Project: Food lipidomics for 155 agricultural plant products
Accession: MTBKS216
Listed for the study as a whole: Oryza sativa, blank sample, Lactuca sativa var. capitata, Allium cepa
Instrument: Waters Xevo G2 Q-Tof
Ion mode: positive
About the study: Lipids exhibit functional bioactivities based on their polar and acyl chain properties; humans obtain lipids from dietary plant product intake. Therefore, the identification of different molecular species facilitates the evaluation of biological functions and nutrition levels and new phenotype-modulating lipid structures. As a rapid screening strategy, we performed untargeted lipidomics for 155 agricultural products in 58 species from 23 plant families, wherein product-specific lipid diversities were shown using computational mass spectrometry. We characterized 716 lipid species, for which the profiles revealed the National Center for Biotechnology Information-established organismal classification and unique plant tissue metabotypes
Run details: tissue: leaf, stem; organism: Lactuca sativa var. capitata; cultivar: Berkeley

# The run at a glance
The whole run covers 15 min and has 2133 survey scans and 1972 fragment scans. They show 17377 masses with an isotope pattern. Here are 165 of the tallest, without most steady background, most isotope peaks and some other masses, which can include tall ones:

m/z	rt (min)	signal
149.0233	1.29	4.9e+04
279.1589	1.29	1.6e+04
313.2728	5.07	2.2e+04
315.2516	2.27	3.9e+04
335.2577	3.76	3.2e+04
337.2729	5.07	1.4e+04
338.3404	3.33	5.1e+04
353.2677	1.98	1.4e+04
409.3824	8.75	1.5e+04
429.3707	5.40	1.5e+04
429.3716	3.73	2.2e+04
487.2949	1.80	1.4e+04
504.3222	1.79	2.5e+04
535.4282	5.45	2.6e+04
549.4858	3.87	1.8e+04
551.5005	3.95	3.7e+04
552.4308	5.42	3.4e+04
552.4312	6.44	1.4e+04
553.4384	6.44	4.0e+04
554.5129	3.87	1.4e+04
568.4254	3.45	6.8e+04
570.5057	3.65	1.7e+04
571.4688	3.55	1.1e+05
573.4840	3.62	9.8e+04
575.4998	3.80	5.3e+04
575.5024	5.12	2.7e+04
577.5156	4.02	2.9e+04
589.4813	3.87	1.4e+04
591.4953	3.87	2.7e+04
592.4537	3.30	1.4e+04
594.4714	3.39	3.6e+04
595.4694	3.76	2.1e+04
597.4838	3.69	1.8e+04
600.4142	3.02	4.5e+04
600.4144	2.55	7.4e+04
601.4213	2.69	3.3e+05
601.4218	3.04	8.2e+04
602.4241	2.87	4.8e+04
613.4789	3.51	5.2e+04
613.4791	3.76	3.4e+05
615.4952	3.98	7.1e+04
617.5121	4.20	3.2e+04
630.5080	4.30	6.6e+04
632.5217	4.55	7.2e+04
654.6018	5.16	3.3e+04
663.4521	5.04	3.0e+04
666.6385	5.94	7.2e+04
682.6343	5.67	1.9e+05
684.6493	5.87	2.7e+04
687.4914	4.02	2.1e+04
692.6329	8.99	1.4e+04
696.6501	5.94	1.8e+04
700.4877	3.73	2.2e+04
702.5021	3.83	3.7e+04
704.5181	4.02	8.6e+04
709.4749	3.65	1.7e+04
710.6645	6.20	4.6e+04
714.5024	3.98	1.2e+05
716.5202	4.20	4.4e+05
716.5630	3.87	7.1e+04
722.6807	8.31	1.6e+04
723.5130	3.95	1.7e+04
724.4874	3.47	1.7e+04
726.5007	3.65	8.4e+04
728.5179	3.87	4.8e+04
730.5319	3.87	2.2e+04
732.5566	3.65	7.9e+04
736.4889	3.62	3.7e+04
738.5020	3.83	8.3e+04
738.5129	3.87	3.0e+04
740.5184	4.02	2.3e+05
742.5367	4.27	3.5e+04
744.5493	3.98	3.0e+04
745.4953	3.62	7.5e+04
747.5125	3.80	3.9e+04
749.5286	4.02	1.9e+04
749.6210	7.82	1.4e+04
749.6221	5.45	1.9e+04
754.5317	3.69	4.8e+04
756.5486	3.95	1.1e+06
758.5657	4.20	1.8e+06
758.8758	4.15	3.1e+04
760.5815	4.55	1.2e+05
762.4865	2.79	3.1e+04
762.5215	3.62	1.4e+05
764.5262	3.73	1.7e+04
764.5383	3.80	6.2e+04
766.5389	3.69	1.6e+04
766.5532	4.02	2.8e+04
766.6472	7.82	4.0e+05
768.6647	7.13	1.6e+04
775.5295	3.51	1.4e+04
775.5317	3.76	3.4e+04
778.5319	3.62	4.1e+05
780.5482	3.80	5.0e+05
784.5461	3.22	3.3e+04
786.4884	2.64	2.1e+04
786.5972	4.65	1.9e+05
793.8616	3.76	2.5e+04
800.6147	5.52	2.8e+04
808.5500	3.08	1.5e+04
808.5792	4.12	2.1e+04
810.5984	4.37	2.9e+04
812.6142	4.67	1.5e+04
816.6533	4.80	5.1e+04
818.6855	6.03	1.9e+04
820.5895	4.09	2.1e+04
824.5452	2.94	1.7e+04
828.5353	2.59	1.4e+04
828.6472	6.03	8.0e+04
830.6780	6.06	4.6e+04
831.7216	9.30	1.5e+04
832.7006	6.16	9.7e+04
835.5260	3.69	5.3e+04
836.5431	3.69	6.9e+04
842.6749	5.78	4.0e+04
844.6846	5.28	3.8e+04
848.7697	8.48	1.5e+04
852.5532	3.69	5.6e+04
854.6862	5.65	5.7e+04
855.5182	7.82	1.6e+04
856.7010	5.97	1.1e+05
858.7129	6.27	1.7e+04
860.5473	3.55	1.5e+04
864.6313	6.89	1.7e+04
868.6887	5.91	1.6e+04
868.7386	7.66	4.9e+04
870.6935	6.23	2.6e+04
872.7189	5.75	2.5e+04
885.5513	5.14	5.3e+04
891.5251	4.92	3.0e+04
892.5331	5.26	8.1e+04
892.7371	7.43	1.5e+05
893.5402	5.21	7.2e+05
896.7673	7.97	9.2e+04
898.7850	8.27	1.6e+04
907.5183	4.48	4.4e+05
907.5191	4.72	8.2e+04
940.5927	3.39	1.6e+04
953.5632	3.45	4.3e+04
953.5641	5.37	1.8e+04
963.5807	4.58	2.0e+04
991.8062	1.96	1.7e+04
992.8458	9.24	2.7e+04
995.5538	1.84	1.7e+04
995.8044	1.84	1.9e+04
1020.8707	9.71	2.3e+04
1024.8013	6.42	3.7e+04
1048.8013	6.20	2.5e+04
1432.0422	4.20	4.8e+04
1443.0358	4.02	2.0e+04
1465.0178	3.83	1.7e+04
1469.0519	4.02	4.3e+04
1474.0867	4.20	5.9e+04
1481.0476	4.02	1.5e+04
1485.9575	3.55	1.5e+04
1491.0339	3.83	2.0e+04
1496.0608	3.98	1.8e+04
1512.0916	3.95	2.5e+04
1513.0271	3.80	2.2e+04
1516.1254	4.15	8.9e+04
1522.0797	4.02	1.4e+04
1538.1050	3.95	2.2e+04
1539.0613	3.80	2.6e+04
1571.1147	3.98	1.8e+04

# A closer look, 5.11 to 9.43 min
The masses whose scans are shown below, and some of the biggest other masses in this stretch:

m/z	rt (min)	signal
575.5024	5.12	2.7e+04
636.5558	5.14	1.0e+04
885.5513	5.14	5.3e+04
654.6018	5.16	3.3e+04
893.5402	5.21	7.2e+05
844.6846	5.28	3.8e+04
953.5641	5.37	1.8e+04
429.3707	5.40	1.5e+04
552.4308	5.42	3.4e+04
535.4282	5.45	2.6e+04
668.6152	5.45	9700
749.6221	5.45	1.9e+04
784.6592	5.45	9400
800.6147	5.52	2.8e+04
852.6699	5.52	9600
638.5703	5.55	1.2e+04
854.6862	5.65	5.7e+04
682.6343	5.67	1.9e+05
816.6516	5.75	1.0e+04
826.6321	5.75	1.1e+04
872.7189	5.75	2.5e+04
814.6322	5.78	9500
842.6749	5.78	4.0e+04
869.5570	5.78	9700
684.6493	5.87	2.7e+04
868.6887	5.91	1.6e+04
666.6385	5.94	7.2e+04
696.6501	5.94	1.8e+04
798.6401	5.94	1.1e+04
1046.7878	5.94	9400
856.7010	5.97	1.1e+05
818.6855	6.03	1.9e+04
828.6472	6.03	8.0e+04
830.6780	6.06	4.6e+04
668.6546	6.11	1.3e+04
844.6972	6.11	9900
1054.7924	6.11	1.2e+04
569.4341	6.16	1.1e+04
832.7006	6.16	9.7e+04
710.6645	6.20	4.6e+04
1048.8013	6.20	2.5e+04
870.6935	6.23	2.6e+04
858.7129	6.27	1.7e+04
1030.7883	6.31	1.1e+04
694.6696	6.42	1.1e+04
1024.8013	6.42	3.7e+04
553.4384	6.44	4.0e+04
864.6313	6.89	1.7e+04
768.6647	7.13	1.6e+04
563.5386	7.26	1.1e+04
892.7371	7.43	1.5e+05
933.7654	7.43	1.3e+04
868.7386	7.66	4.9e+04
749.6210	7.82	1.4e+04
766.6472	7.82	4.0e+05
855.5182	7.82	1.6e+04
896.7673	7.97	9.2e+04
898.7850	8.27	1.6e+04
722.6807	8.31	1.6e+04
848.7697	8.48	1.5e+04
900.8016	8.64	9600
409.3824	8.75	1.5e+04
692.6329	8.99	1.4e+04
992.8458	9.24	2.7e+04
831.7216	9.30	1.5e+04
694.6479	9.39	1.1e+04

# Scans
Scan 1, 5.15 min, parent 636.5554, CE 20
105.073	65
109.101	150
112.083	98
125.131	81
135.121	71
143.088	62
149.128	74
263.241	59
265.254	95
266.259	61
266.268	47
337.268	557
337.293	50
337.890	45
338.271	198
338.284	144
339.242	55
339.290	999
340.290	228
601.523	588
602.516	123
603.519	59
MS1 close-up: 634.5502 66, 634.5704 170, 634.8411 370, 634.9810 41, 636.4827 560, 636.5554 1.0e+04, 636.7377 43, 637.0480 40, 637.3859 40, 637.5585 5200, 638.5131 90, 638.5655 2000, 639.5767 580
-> Likely formula C39H70O5 ([M+NH4]+, ion C39H74NO5+). (p = 0.95).
Peak assignments: m/z 602.516 C38H68NO4+; m/z 601.523 C39H69O4+; m/z 339.290 C21H39O3+; m/z 338.284 C24H36N+; m/z 265.254 C18H33O+; m/z 125.131 C9H17+; m/z 109.101 C8H13+

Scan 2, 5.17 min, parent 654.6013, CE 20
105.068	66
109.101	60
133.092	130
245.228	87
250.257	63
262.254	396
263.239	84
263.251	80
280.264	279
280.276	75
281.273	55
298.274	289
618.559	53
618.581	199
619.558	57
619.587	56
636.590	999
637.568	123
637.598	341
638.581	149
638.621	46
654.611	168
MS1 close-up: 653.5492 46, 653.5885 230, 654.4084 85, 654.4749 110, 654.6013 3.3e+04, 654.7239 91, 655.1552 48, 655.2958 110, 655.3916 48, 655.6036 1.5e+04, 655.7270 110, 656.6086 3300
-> Likely formula C40H79NO5 ([M+H]+, ion C40H80NO5+). (p = 0.94).
Peak assignments: m/z 654.611 C40H80NO5+ precursor; m/z 636.590 C40H78NO4+; m/z 618.581 C40H76NO3+; m/z 298.274 C18H36NO2+; m/z 280.264 C18H34NO+; m/z 263.239 C18H31O+; m/z 262.254 C18H32N+; m/z 245.228 C18H29+; m/z 109.101 C8H13+; m/z 105.068 C8H9+

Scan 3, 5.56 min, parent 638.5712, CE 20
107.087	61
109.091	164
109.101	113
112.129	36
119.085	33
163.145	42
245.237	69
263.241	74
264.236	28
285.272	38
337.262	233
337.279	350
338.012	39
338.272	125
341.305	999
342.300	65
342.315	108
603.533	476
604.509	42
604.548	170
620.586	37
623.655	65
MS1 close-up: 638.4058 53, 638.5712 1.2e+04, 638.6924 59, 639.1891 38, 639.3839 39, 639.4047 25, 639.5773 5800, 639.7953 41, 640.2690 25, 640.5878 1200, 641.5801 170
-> Composition C39H76NO5+; not identified further. (p = 0.99).
Peak assignments: m/z 603.533 C39H71O4+; m/z 342.315 C24H40N+; m/z 342.300 C20H40NO3+; m/z 341.305 C21H41O3+; m/z 338.272 C20H36NO3+; m/z 109.101 C8H13+; m/z 107.087 C8H11+

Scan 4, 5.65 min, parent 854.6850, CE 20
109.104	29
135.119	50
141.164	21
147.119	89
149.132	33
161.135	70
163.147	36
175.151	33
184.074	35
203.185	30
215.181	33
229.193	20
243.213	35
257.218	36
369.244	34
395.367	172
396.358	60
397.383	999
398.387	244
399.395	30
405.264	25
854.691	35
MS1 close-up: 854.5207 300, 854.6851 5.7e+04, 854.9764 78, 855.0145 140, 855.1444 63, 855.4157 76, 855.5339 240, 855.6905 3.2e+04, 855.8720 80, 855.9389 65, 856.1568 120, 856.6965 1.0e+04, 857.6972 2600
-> Likely formula C53H88O7 ([M+NH4]+, ion C53H92NO7+). (p = 0.93). Class: Steroids and steroid derivatives.
Peak assignments: m/z 854.691 C53H92NO7+ precursor; m/z 397.383 C29H49+; m/z 395.367 C29H47+
Possible structures for C53H88O7 [M+NH4]+ (probability): CCCCCC=CCC=CCC=CCCCCC(=O)OCC1OC(OC2CCC3(C)C(=CCC4C3CCC3(C)C(C(C)CCC(CC)C(C)C)CCC43)C2)C(O)C(O)C1O (in silico) (15%); none of these (85%)

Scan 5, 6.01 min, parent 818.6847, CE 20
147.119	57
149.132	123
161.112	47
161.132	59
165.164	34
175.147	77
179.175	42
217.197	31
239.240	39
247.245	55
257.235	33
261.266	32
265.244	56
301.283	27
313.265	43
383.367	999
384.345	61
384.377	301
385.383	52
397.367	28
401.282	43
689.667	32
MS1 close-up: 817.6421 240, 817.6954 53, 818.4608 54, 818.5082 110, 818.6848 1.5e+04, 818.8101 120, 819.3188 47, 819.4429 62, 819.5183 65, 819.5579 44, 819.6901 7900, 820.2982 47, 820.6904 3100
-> Level 3: C50H88O7 | [M+NH4]+ | Glucopyranoside, (3beta,24R)-ergost-5-en-3-yl, 6-hexadecanoate or isomer | CCCCCCCCCCCCCCCC(=O)OCC1OC(OC2CCC3(C)C(=CCC4C3CCC3(C)C(C(C)CCC(C)C(C)C)CCC43)C2)C(O)C(O)C1O The spectrum does not place double bonds or branches.
Peak assignments: m/z 401.282 C29H37O+; m/z 385.383 C28H49+; m/z 383.367 C28H47+; m/z 247.245 C18H31+; m/z 217.197 C16H25+; m/z 175.147 C13H19+; m/z 165.164 C12H21+; m/z 161.132 C12H17+; m/z 149.132 C11H17+

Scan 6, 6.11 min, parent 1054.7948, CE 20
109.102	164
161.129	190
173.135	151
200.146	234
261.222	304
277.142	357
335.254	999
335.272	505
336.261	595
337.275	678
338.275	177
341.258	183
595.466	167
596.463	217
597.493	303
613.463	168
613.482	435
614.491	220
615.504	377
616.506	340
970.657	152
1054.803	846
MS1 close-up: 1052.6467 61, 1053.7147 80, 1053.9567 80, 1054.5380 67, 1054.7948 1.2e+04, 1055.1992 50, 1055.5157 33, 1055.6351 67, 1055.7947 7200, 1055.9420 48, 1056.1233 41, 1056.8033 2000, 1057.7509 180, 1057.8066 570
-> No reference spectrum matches. No confident formula. Small ions: 109.102 C8H13+.

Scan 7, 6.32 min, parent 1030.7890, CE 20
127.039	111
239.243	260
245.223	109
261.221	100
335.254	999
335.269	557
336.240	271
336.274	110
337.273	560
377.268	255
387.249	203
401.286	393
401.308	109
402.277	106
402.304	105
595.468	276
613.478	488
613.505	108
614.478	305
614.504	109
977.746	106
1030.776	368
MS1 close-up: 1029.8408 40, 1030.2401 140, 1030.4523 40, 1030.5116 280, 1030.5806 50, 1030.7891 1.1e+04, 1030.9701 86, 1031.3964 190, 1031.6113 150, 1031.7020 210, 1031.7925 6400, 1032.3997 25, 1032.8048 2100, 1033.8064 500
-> [M+Na]+ of C59H110NO9P; a weak lead is CCCCCCC=CCCCCCCCCCC(=O)OCC(COP(=O)(O)OCCNC(=O)CCCCCCCC=CCCCCCCCC)OC(=O)CCCCCCCC=CCCCCCCCC or something close to it. Another ion of the same compound would help confirm this. (p = 0.51).
Peak assignments: m/z 1030.776 C59H110NNaO9P+ precursor; m/z 335.254 C19H36NaO3+; m/z 127.039 C6H7O3+

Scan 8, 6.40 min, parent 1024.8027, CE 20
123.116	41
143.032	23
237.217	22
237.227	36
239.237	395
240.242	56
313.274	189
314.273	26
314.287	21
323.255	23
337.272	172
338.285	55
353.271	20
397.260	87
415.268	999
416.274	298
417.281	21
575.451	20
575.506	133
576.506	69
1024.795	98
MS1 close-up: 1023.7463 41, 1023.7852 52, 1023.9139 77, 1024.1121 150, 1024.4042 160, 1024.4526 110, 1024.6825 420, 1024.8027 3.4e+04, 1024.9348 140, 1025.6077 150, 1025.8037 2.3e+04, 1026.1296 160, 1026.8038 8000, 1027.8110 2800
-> [M+NH4]+ of C59H106O12; a weak lead is CCCCCC=CCC=CCCCCCCCC(=O)OCC(COC1OC(C(=O)O)C(O)C(O)C1OC(=O)CCCCCCCCCCCCCCC)OC(=O)CCCCCCCCCCCCCCC or something close to it. (p = 0.50). Class: Organooxygen compounds.
Peak assignments: m/z 1024.795 C59H110NO12+ precursor; m/z 575.506 C37H67O4+; m/z 415.268 C22H39O7+; m/z 397.260 C22H37O6+; m/z 338.285 C24H36N+; m/z 337.272 C21H37O3+; m/z 313.274 C19H37O3+; m/z 239.237 C16H31O+; m/z 123.116 C9H15+

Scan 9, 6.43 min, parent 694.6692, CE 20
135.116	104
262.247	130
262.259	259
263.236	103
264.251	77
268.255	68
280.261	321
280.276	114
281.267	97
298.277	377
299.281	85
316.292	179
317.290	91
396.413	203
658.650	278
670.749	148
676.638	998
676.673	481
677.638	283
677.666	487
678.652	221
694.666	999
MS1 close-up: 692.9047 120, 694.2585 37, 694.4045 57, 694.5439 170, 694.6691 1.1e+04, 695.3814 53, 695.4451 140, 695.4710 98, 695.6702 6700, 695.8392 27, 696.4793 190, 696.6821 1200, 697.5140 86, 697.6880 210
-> Ion formula probably C44H88NO4+. A better scan would help confirm this. (p = 0.73).
Peak assignments: m/z 694.666 C44H88NO4+ precursor; m/z 677.638 C44H85O4+; m/z 658.650 C44H84NO2+; m/z 298.277 C18H36NO2+; m/z 280.261 C18H34NO+; m/z 263.236 C18H31O+; m/z 135.116 C10H15+

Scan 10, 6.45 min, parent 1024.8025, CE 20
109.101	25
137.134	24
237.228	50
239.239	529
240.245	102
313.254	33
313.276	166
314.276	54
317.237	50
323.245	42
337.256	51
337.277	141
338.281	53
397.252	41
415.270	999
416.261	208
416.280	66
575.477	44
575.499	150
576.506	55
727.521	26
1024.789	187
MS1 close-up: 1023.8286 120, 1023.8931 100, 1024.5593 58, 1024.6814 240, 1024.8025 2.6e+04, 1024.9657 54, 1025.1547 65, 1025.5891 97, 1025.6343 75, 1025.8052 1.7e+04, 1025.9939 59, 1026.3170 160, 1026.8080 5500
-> Composition C59H110NO12+; not identified further. (p = 0.96).
Peak assignments: m/z 575.499 C37H67O4+; m/z 416.280 C25H38NO4+; m/z 415.270 C22H39O7+; m/z 397.252 C29H33O+; m/z 239.239 C16H31O+

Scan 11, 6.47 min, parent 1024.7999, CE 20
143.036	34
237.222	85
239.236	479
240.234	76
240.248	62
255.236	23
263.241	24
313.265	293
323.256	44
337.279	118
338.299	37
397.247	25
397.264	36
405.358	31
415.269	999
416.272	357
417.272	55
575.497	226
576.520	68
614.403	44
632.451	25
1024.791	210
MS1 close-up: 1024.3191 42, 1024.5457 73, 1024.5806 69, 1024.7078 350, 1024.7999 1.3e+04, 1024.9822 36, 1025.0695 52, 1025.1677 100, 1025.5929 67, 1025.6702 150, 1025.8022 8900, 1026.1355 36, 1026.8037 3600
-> Likely formula C59H106O12 ([M+NH4]+, ion C59H110NO12+). (p = 0.91).
Peak assignments: m/z 1024.791 C59H110NO12+ precursor; m/z 576.520 C33H70NO6+; m/z 575.497 C37H67O4+; m/z 415.269 C22H39O7+; m/z 323.256 C20H35O3+; m/z 240.234 C15H30NO+; m/z 239.236 C16H31O+; m/z 237.222 C16H29O+
Possible structures for C59H106O12 [M+NH4]+ (probability): CCCCCC=CCC=CCCCCCCCC(=O)OCC(COC1OC(C(=O)O)C(O)C(O)C1OC(=O)CCCCCCCCCCCCCCC)OC(=O)CCCCCCCCCCCCCCC (50%); CCCCCC=CCC=CCCCCCCCC(=O)OC(COC(=O)CCCCCCCCCCCCCCC)COC1OC(C(=O)O)C(O)C(O)C1OC(=O)CCCCCCCCCCCCCCC (in silico) (3%); none of these (47%)

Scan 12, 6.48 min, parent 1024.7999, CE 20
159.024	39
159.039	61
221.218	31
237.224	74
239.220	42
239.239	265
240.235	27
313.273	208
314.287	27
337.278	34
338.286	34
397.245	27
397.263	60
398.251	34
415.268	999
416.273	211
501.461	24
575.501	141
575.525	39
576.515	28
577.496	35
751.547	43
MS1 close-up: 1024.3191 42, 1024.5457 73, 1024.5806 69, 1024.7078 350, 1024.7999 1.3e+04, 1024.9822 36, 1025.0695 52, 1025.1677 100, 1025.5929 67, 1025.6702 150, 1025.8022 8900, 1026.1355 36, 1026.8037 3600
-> Likely formula C59H106O12 ([M+NH4]+, ion C59H110NO12+). (p = 0.93). Class: Organooxygen compounds.
Peak assignments: m/z 575.501 C37H67O4+; m/z 313.273 C19H37O3+; m/z 239.239 C16H31O+; m/z 237.224 C16H29O+
Possible structures for C59H106O12 [M+NH4]+ (probability): CCCCCC=CCC=CCCCCCCCC(=O)OCC(COC1OC(C(=O)O)C(O)C(O)C1OC(=O)CCCCCCCCCCCCCCC)OC(=O)CCCCCCCCCCCCCCC (50%); CCCCCC=CCC=CCCCCCCCC(=O)OC(COC(=O)CCCCCCCCCCCCCCC)COC1OC(C(=O)O)C(O)C(O)C1OC(=O)CCCCCCCCCCCCCCC (in silico) (3%); none of these (47%)

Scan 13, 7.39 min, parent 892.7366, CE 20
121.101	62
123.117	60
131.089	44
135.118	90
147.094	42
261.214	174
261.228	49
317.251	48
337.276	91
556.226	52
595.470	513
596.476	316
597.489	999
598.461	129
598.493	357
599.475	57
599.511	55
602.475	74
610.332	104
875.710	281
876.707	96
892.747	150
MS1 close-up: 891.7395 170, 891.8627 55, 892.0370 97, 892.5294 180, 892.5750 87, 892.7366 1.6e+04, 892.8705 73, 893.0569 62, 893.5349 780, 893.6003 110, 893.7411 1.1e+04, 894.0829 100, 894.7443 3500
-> Lipid: TG 54:8 (C57H94O6, [M+NH4]+).
Peak assignments: m/z 892.747 C57H98NO6+ precursor; m/z 876.707 C56H94NO6+; m/z 875.710 C57H95O6+; m/z 602.475 C37H64NO5+; m/z 597.489 C39H65O4+; m/z 595.470 C39H63O4+; m/z 337.276 C21H37O3+; m/z 317.251 C21H33O2+; m/z 135.118 C10H15+; m/z 123.117 C9H15+

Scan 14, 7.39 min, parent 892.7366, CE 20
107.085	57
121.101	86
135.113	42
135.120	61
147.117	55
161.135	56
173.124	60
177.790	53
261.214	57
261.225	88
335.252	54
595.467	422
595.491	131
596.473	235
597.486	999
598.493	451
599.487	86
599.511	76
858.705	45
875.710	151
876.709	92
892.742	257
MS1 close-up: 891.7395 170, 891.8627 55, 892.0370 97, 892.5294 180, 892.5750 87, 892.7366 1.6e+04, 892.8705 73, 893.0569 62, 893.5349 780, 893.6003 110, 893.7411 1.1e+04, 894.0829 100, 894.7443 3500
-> Composition C57H98NO6+; not identified further. (p = 0.99).
Peak assignments: m/z 892.742 C57H98NO6+ precursor; m/z 876.709 C56H94NO6+; m/z 875.710 C57H95O6+; m/z 858.705 C56H92NO5+; m/z 597.486 C39H65O4+; m/z 596.473 C38H62NO4+; m/z 595.491 C36H67O6+; m/z 595.467 C39H63O4+; m/z 147.117 C11H15+; m/z 107.085 C8H11+

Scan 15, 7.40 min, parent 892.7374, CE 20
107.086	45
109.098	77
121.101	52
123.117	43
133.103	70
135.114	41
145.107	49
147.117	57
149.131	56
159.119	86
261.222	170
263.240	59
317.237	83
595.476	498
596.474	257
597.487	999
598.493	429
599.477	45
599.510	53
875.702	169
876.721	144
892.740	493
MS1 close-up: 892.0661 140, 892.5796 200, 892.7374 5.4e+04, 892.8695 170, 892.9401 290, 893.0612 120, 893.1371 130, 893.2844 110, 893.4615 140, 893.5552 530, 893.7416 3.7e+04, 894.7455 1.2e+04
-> Composition C57H98NO6+; not identified further. (p = 0.99).
Peak assignments: m/z 892.740 C57H98NO6+ precursor; m/z 597.487 C39H65O4+; m/z 596.474 C38H62NO4+; m/z 595.476 C39H63O4+; m/z 263.240 C18H31O+; m/z 261.222 C18H29O+; m/z 147.117 C11H15+; m/z 133.103 C10H13+; m/z 123.117 C9H15+; m/z 107.086 C8H11+

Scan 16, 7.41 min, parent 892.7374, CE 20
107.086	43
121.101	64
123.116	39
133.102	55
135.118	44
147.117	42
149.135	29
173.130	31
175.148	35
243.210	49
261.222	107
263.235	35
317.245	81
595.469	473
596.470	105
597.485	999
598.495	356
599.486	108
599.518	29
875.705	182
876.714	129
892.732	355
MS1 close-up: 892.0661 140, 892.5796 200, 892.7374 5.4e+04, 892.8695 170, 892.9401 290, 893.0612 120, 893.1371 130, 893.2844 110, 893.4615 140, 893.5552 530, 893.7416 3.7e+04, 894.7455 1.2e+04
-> triacylglycerol; TG 54:8; C57H94O6; [M+NH4]+.
Peak assignments: m/z 892.732 C57H98NO6+ precursor; m/z 876.714 C56H94NO6+; m/z 875.705 C57H95O6+; m/z 597.485 C39H65O4+; m/z 595.469 C39H63O4+; m/z 317.245 C21H33O2+; m/z 261.222 C18H29O+; m/z 243.210 C18H27+; m/z 147.117 C11H15+; m/z 135.118 C10H15+; m/z 133.102 C10H13+; m/z 107.086 C8H11+

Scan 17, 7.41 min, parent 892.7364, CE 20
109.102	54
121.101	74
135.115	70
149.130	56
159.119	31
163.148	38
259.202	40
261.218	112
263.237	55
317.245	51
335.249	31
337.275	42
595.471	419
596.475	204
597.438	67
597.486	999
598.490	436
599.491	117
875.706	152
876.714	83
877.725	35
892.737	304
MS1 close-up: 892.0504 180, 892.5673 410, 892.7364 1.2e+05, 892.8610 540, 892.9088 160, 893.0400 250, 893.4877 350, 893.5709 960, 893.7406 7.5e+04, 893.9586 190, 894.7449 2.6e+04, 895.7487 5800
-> triacylglycerol; TG 54:8; C57H94O6; [M+NH4]+.
Peak assignments: m/z 892.737 C57H98NO6+ precursor; m/z 876.714 C56H94NO6+; m/z 875.706 C57H95O6+; m/z 597.486 C39H65O4+; m/z 595.471 C39H63O4+; m/z 337.275 C21H37O3+; m/z 317.245 C21H33O2+; m/z 263.237 C18H31O+; m/z 135.115 C10H15+; m/z 109.102 C8H13+

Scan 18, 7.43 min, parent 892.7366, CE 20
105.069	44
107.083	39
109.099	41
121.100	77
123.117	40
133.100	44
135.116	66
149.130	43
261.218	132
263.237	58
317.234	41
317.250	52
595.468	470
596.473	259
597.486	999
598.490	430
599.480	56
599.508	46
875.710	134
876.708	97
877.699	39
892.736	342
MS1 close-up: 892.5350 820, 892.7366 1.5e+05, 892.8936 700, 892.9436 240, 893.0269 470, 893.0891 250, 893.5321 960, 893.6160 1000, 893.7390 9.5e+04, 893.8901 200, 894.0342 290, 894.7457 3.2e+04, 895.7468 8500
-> Composition C57H98NO6+; not identified further. (p = 0.99). Class: Glycerolipids.
Peak assignments: m/z 892.736 C57H98NO6+ precursor; m/z 876.708 C56H94NO6+; m/z 875.710 C57H95O6+; m/z 599.508 C39H67O4+; m/z 597.486 C39H65O4+; m/z 596.473 C38H62NO4+; m/z 595.468 C39H63O4+; m/z 317.250 C21H33O2+; m/z 317.234 C17H33O5+; m/z 263.237 C18H31O+; m/z 135.116 C10H15+; m/z 133.100 C10H13+; m/z 123.117 C9H15+; m/z 105.069 C8H9+

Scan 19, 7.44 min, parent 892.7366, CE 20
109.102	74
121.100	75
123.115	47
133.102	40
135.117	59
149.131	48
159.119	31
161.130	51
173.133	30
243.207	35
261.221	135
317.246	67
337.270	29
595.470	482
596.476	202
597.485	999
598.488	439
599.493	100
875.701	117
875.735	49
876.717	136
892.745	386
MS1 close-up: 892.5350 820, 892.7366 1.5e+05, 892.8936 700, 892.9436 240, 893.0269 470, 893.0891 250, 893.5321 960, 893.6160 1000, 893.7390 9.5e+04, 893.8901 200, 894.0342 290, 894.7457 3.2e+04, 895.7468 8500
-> Composition C57H98NO6+; not identified further. (p = 0.99).
Peak assignments: m/z 892.745 C57H98NO6+ precursor; m/z 597.485 C39H65O4+; m/z 595.470 C39H63O4+; m/z 317.246 C21H33O2+; m/z 261.221 C18H29O+; m/z 149.131 C11H17+; m/z 135.117 C10H15+; m/z 123.115 C9H15+; m/z 109.102 C8H13+

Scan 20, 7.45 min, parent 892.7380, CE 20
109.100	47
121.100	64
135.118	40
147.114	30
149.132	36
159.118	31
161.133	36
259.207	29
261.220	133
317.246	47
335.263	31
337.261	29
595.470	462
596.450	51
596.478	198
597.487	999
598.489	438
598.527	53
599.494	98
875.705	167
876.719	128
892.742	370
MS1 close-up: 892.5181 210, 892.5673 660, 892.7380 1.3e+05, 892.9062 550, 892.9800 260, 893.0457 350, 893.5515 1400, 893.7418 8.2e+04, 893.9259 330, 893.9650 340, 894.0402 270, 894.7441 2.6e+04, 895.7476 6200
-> Composition C57H98NO6+; not identified further. (p = 0.99). Class: Glycerolipids.
Peak assignments: m/z 892.742 C57H98NO6+ precursor; m/z 875.705 C57H95O6+; m/z 597.487 C39H65O4+; m/z 595.470 C39H63O4+; m/z 317.246 C21H33O2+; m/z 261.220 C18H29O+; m/z 109.100 C8H13+

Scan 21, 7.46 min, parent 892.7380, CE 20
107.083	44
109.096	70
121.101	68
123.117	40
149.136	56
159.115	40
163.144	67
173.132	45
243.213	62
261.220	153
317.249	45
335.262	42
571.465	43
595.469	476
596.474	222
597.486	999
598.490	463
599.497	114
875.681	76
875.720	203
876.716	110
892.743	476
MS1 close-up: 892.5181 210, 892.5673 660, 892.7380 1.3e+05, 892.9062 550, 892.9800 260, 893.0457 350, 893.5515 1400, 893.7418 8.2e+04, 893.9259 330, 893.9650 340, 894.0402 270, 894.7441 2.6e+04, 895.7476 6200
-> Composition C57H98NO6+; not identified further. (p = 0.99).
Peak assignments: m/z 892.743 C57H98NO6+ precursor; m/z 876.716 C56H94NO6+; m/z 875.720 C57H95O6+; m/z 599.497 C39H67O4+; m/z 597.486 C39H65O4+; m/z 595.469 C39H63O4+; m/z 317.249 C21H33O2+; m/z 261.220 C18H29O+; m/z 243.213 C18H27+; m/z 173.132 C13H17+; m/z 123.117 C9H15+

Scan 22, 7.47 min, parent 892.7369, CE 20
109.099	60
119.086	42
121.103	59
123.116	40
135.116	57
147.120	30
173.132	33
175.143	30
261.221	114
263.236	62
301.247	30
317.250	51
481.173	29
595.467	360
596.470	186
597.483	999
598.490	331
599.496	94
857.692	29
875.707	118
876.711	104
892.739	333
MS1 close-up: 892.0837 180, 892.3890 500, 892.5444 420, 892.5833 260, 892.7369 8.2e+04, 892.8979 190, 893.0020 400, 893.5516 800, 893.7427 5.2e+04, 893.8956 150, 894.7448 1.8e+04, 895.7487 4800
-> Composition C57H98NO6+; not identified further. (p = 0.99). Class: Glycerolipids.
Peak assignments: m/z 892.739 C57H98NO6+ precursor; m/z 876.711 C56H94NO6+; m/z 875.707 C57H95O6+; m/z 597.483 C39H65O4+; m/z 596.470 C38H62NO4+; m/z 595.467 C39H63O4+; m/z 317.250 C21H33O2+; m/z 263.236 C18H31O+; m/z 261.221 C18H29O+; m/z 135.116 C10H15+; m/z 123.116 C9H15+; m/z 119.086 C9H11+

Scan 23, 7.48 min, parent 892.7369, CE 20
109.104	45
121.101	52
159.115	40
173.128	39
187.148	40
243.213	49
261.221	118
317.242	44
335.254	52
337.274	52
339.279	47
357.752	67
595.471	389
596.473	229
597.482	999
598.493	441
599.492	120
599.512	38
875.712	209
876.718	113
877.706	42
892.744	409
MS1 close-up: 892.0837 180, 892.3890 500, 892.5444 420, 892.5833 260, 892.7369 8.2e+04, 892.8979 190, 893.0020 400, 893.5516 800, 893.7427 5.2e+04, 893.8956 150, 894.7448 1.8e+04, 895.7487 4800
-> Composition C57H98NO6+; not identified further. (p = 0.99). Class: Glycerolipids.
Peak assignments: m/z 892.744 C57H98NO6+ precursor; m/z 875.712 C57H95O6+; m/z 597.482 C39H65O4+; m/z 596.473 C38H62NO4+; m/z 595.471 C39H63O4+; m/z 337.274 C21H37O3+; m/z 335.254 C21H35O3+; m/z 261.221 C18H29O+; m/z 243.213 C18H27+; m/z 159.115 C12H15+

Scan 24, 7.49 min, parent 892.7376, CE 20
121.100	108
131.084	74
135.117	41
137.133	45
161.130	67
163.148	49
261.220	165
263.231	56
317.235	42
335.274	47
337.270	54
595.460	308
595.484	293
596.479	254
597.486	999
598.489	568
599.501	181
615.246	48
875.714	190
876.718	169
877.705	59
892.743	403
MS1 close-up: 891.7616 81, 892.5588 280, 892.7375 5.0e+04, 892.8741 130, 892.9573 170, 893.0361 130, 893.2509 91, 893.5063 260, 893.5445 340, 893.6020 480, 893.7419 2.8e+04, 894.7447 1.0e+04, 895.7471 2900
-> Composition C57H98NO6+; not identified further. (p = 0.99). Class: Glycerolipids.
Peak assignments: m/z 892.743 C57H98NO6+ precursor; m/z 875.714 C57H95O6+; m/z 599.501 C39H67O4+; m/z 598.489 C38H64NO4+; m/z 597.486 C39H65O4+; m/z 335.274 C25H35+; m/z 261.220 C18H29O+; m/z 163.148 C12H19+; m/z 137.133 C10H17+; m/z 135.117 C10H15+; m/z 131.084 C10H11+

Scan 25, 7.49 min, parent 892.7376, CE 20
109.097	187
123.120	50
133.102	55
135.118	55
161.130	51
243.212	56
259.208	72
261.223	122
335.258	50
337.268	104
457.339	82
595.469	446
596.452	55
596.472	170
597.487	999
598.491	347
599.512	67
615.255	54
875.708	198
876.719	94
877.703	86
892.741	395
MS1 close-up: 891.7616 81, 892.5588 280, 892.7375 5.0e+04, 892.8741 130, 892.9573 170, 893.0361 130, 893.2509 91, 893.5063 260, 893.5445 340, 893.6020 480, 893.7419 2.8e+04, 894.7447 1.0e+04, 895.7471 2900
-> Level 3: TG 54:8 | C57H94O6 | [M+NH4]+.
Peak assignments: m/z 892.741 C57H98NO6+ precursor; m/z 875.708 C57H95O6+; m/z 597.487 C39H65O4+; m/z 595.469 C39H63O4+; m/z 335.258 C21H35O3+; m/z 261.223 C18H29O+; m/z 259.208 C18H27O+; m/z 243.212 C18H27+; m/z 135.118 C10H15+; m/z 133.102 C10H13+

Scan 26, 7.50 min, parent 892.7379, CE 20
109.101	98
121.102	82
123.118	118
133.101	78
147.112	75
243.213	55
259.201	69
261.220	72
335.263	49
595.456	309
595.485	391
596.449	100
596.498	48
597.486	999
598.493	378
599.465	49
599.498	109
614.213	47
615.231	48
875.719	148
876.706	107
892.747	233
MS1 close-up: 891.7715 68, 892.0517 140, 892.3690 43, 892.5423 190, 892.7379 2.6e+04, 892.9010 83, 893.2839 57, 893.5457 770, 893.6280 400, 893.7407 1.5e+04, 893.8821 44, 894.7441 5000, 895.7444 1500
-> Composition C57H98NO6+; not identified further. (p = 0.99).
Peak assignments: m/z 892.747 C57H98NO6+ precursor; m/z 876.706 C56H94NO6+; m/z 875.719 C57H95O6+; m/z 599.465 C38H63O5+; m/z 597.486 C39H65O4+; m/z 596.498 C39H66NO3+; m/z 261.220 C18H29O+; m/z 243.213 C18H27+; m/z 133.101 C10H13+; m/z 123.118 C9H15+; m/z 109.101 C8H13+

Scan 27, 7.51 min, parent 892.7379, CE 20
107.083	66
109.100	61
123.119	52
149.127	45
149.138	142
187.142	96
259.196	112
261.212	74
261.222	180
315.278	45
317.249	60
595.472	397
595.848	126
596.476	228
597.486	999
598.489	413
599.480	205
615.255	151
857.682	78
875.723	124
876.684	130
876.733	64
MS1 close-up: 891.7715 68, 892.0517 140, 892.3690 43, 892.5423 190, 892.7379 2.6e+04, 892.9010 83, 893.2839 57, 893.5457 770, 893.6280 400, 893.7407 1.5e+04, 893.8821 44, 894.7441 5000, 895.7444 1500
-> Composition C57H98NO6+; not identified further. (p = 0.99).
Peak assignments: m/z 597.486 C39H65O4+; m/z 595.472 C39H63O4+; m/z 317.249 C21H33O2+; m/z 261.222 C18H29O+; m/z 109.100 C8H13+

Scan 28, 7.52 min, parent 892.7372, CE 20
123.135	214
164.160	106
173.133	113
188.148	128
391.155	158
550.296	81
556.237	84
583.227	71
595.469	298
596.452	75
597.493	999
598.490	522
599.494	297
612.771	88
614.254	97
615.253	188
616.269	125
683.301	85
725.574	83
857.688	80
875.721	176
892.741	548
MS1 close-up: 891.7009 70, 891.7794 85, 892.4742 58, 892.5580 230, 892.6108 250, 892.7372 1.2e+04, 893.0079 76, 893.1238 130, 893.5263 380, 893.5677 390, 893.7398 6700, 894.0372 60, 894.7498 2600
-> Composition C57H98NO6+; not identified further. (p = 0.99).
Peak assignments: m/z 892.741 C57H98NO6+ precursor; m/z 875.721 C57H95O6+; m/z 725.574 C46H77O6+; m/z 597.493 C39H65O4+; m/z 595.469 C39H63O4+; m/z 173.133 C13H17+

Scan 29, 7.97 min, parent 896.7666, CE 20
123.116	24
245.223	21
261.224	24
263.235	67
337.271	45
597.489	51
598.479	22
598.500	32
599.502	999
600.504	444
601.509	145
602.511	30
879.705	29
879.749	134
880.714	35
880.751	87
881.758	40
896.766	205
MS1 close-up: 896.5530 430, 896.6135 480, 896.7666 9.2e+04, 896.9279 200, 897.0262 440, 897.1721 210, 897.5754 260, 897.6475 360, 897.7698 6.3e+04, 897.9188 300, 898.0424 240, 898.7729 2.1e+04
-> Composition C57H102NO6+; not identified further. (p = 1.00).
Peak assignments: m/z 896.766 C57H102NO6+ precursor; m/z 879.749 C57H99O6+; m/z 599.502 C39H67O4+; m/z 597.489 C39H65O4+; m/z 337.271 C21H37O3+; m/z 263.235 C18H31O+

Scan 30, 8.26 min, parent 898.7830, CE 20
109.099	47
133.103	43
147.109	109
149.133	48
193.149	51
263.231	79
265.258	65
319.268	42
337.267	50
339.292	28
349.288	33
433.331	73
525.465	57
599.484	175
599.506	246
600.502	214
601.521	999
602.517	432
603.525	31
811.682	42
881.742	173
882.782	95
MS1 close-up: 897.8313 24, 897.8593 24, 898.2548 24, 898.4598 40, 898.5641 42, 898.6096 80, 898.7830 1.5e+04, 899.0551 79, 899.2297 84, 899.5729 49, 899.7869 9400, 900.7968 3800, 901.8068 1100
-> Composition C57H104NO6+; not identified further. (p = 0.99).
Peak assignments: m/z 811.682 C52H91O6+; m/z 602.517 C38H68NO4+; m/z 601.521 C39H69O4+; m/z 600.502 C38H66NO4+; m/z 599.506 C39H67O4+; m/z 525.465 C36H61O2+; m/z 433.331 C27H45O4+; m/z 149.133 C11H17+; m/z 109.099 C8H13+

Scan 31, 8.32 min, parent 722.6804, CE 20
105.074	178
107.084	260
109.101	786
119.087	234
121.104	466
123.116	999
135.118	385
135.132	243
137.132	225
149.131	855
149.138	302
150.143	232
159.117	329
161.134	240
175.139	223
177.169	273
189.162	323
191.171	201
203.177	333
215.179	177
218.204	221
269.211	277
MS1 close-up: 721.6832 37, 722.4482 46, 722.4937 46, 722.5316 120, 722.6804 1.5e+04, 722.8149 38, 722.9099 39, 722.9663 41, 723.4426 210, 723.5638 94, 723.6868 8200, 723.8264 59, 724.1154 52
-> Composition C49H88NO2+; not identified further. (p = 0.92).
Peak assignments: m/z 215.179 C16H23+; m/z 203.177 C15H23+; m/z 161.134 C12H17+; m/z 159.117 C12H15+; m/z 149.131 C11H17+; m/z 137.132 C10H17+; m/z 135.118 C10H15+; m/z 123.116 C9H15+; m/z 119.087 C9H11+; m/z 109.101 C8H13+; m/z 107.084 C8H11+

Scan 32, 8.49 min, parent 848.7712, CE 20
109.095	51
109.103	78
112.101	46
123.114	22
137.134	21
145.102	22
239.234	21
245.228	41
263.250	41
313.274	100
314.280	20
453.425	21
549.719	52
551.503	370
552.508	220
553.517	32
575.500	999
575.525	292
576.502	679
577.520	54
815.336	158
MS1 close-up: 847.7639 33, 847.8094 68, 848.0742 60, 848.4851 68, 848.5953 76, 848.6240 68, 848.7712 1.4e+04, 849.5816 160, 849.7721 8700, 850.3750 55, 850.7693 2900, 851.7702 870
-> Composition C53H102NO6+; not identified further. (p = 0.99).
Peak assignments: m/z 577.520 C37H69O4+; m/z 576.502 C36H66NO4+; m/z 575.525 C34H71O6+; m/z 575.500 C37H67O4+; m/z 551.503 C35H67O4+; m/z 313.274 C19H37O3+; m/z 245.228 C18H29+; m/z 109.103 C8H13+

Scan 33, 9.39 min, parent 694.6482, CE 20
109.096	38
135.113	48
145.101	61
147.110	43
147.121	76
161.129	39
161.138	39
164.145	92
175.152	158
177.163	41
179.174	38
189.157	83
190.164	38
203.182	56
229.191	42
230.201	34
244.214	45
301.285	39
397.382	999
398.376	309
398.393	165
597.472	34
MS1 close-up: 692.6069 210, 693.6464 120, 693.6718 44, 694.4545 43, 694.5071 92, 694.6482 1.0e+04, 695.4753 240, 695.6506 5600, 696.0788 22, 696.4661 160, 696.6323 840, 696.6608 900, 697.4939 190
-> Composition C47H84NO2+; not identified further. (p = 0.98).
Peak assignments: m/z 398.376 C28H48N+; m/z 397.382 C29H49+; m/z 177.163 C13H21+; m/z 164.145 C11H18N+; m/z 145.101 C11H13+

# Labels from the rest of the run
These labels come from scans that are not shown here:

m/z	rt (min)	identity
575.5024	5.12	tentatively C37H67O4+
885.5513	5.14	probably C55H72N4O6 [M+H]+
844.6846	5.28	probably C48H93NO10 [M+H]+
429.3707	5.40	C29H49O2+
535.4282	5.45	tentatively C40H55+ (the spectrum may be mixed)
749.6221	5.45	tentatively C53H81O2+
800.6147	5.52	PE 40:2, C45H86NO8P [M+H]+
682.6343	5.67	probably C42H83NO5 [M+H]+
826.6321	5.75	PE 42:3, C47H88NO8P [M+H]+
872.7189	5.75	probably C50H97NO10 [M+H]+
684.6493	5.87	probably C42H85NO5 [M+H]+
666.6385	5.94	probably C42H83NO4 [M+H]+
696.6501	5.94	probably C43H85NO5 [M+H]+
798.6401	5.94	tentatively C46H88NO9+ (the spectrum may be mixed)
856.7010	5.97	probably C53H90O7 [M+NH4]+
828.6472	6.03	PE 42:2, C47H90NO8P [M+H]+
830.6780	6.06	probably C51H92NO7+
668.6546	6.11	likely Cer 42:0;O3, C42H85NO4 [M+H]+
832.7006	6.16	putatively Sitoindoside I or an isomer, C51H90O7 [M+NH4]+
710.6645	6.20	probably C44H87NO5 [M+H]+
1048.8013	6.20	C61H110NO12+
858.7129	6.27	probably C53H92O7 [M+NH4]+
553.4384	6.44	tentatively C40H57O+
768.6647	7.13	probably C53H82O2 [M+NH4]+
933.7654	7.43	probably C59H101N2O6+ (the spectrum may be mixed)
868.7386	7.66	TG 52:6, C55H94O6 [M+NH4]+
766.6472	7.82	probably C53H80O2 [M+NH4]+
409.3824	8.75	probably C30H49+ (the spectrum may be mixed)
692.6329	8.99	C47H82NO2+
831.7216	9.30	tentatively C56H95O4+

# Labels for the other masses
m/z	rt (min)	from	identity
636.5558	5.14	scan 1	probably C39H70O5 [M+NH4]+
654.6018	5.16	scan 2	probably C40H79NO5 [M+H]+
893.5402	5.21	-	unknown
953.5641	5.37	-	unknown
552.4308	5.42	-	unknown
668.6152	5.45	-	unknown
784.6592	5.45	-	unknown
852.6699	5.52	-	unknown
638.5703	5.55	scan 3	C39H76NO5+
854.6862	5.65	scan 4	probably C53H88O7 [M+NH4]+
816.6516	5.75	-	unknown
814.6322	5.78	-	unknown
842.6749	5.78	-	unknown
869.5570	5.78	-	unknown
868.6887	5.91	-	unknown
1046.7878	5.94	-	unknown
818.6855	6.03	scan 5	tentatively Glucopyranoside, (3beta,24R)-ergost-5-en-3-yl, 6-hexadecanoate or an isomer, C50H88O7 [M+NH4]+
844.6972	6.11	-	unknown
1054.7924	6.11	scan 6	unknown
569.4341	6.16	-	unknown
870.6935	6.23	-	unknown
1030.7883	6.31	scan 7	tentatively CCCCCCC=CCCCCCCCCCC(=O)OCC(COP(=O)(O)OCCNC(=O)CCCCCCCC=CCCCCCCCC)OC(=O)CCCCCCCC=CCCCCCCCC or an isomer, C59H110NO9P [M+Na]+
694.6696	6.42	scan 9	tentatively C44H88NO4+
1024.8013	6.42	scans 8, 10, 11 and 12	tentatively CCCCCC=CCC=CCCCCCCCC(=O)OCC(COC1OC(C(=O)O)C(O)C(O)C1OC(=O)CCCCCCCCCCCCCCC)OC(=O)CCCCCCCCCCCCCCC or an isomer, C59H106O12 [M+NH4]+
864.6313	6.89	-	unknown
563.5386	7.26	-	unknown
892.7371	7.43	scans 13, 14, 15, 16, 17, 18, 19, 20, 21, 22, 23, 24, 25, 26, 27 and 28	TG 54:8, C57H94O6 [M+NH4]+
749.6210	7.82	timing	probably [M+H]+ of the molecule that gives 766.6472 (C53H80O2)
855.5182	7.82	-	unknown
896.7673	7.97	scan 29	C57H102NO6+
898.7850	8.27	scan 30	C57H104NO6+
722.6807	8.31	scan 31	C49H88NO2+
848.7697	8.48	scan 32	C53H102NO6+
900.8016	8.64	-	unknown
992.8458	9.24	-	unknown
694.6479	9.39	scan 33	C47H84NO2+

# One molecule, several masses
- At 7.82 min, 2 masses probably come from one molecule, C53H80O2: 766.6472 [M+NH4]+ and 749.6210 [M+H]+.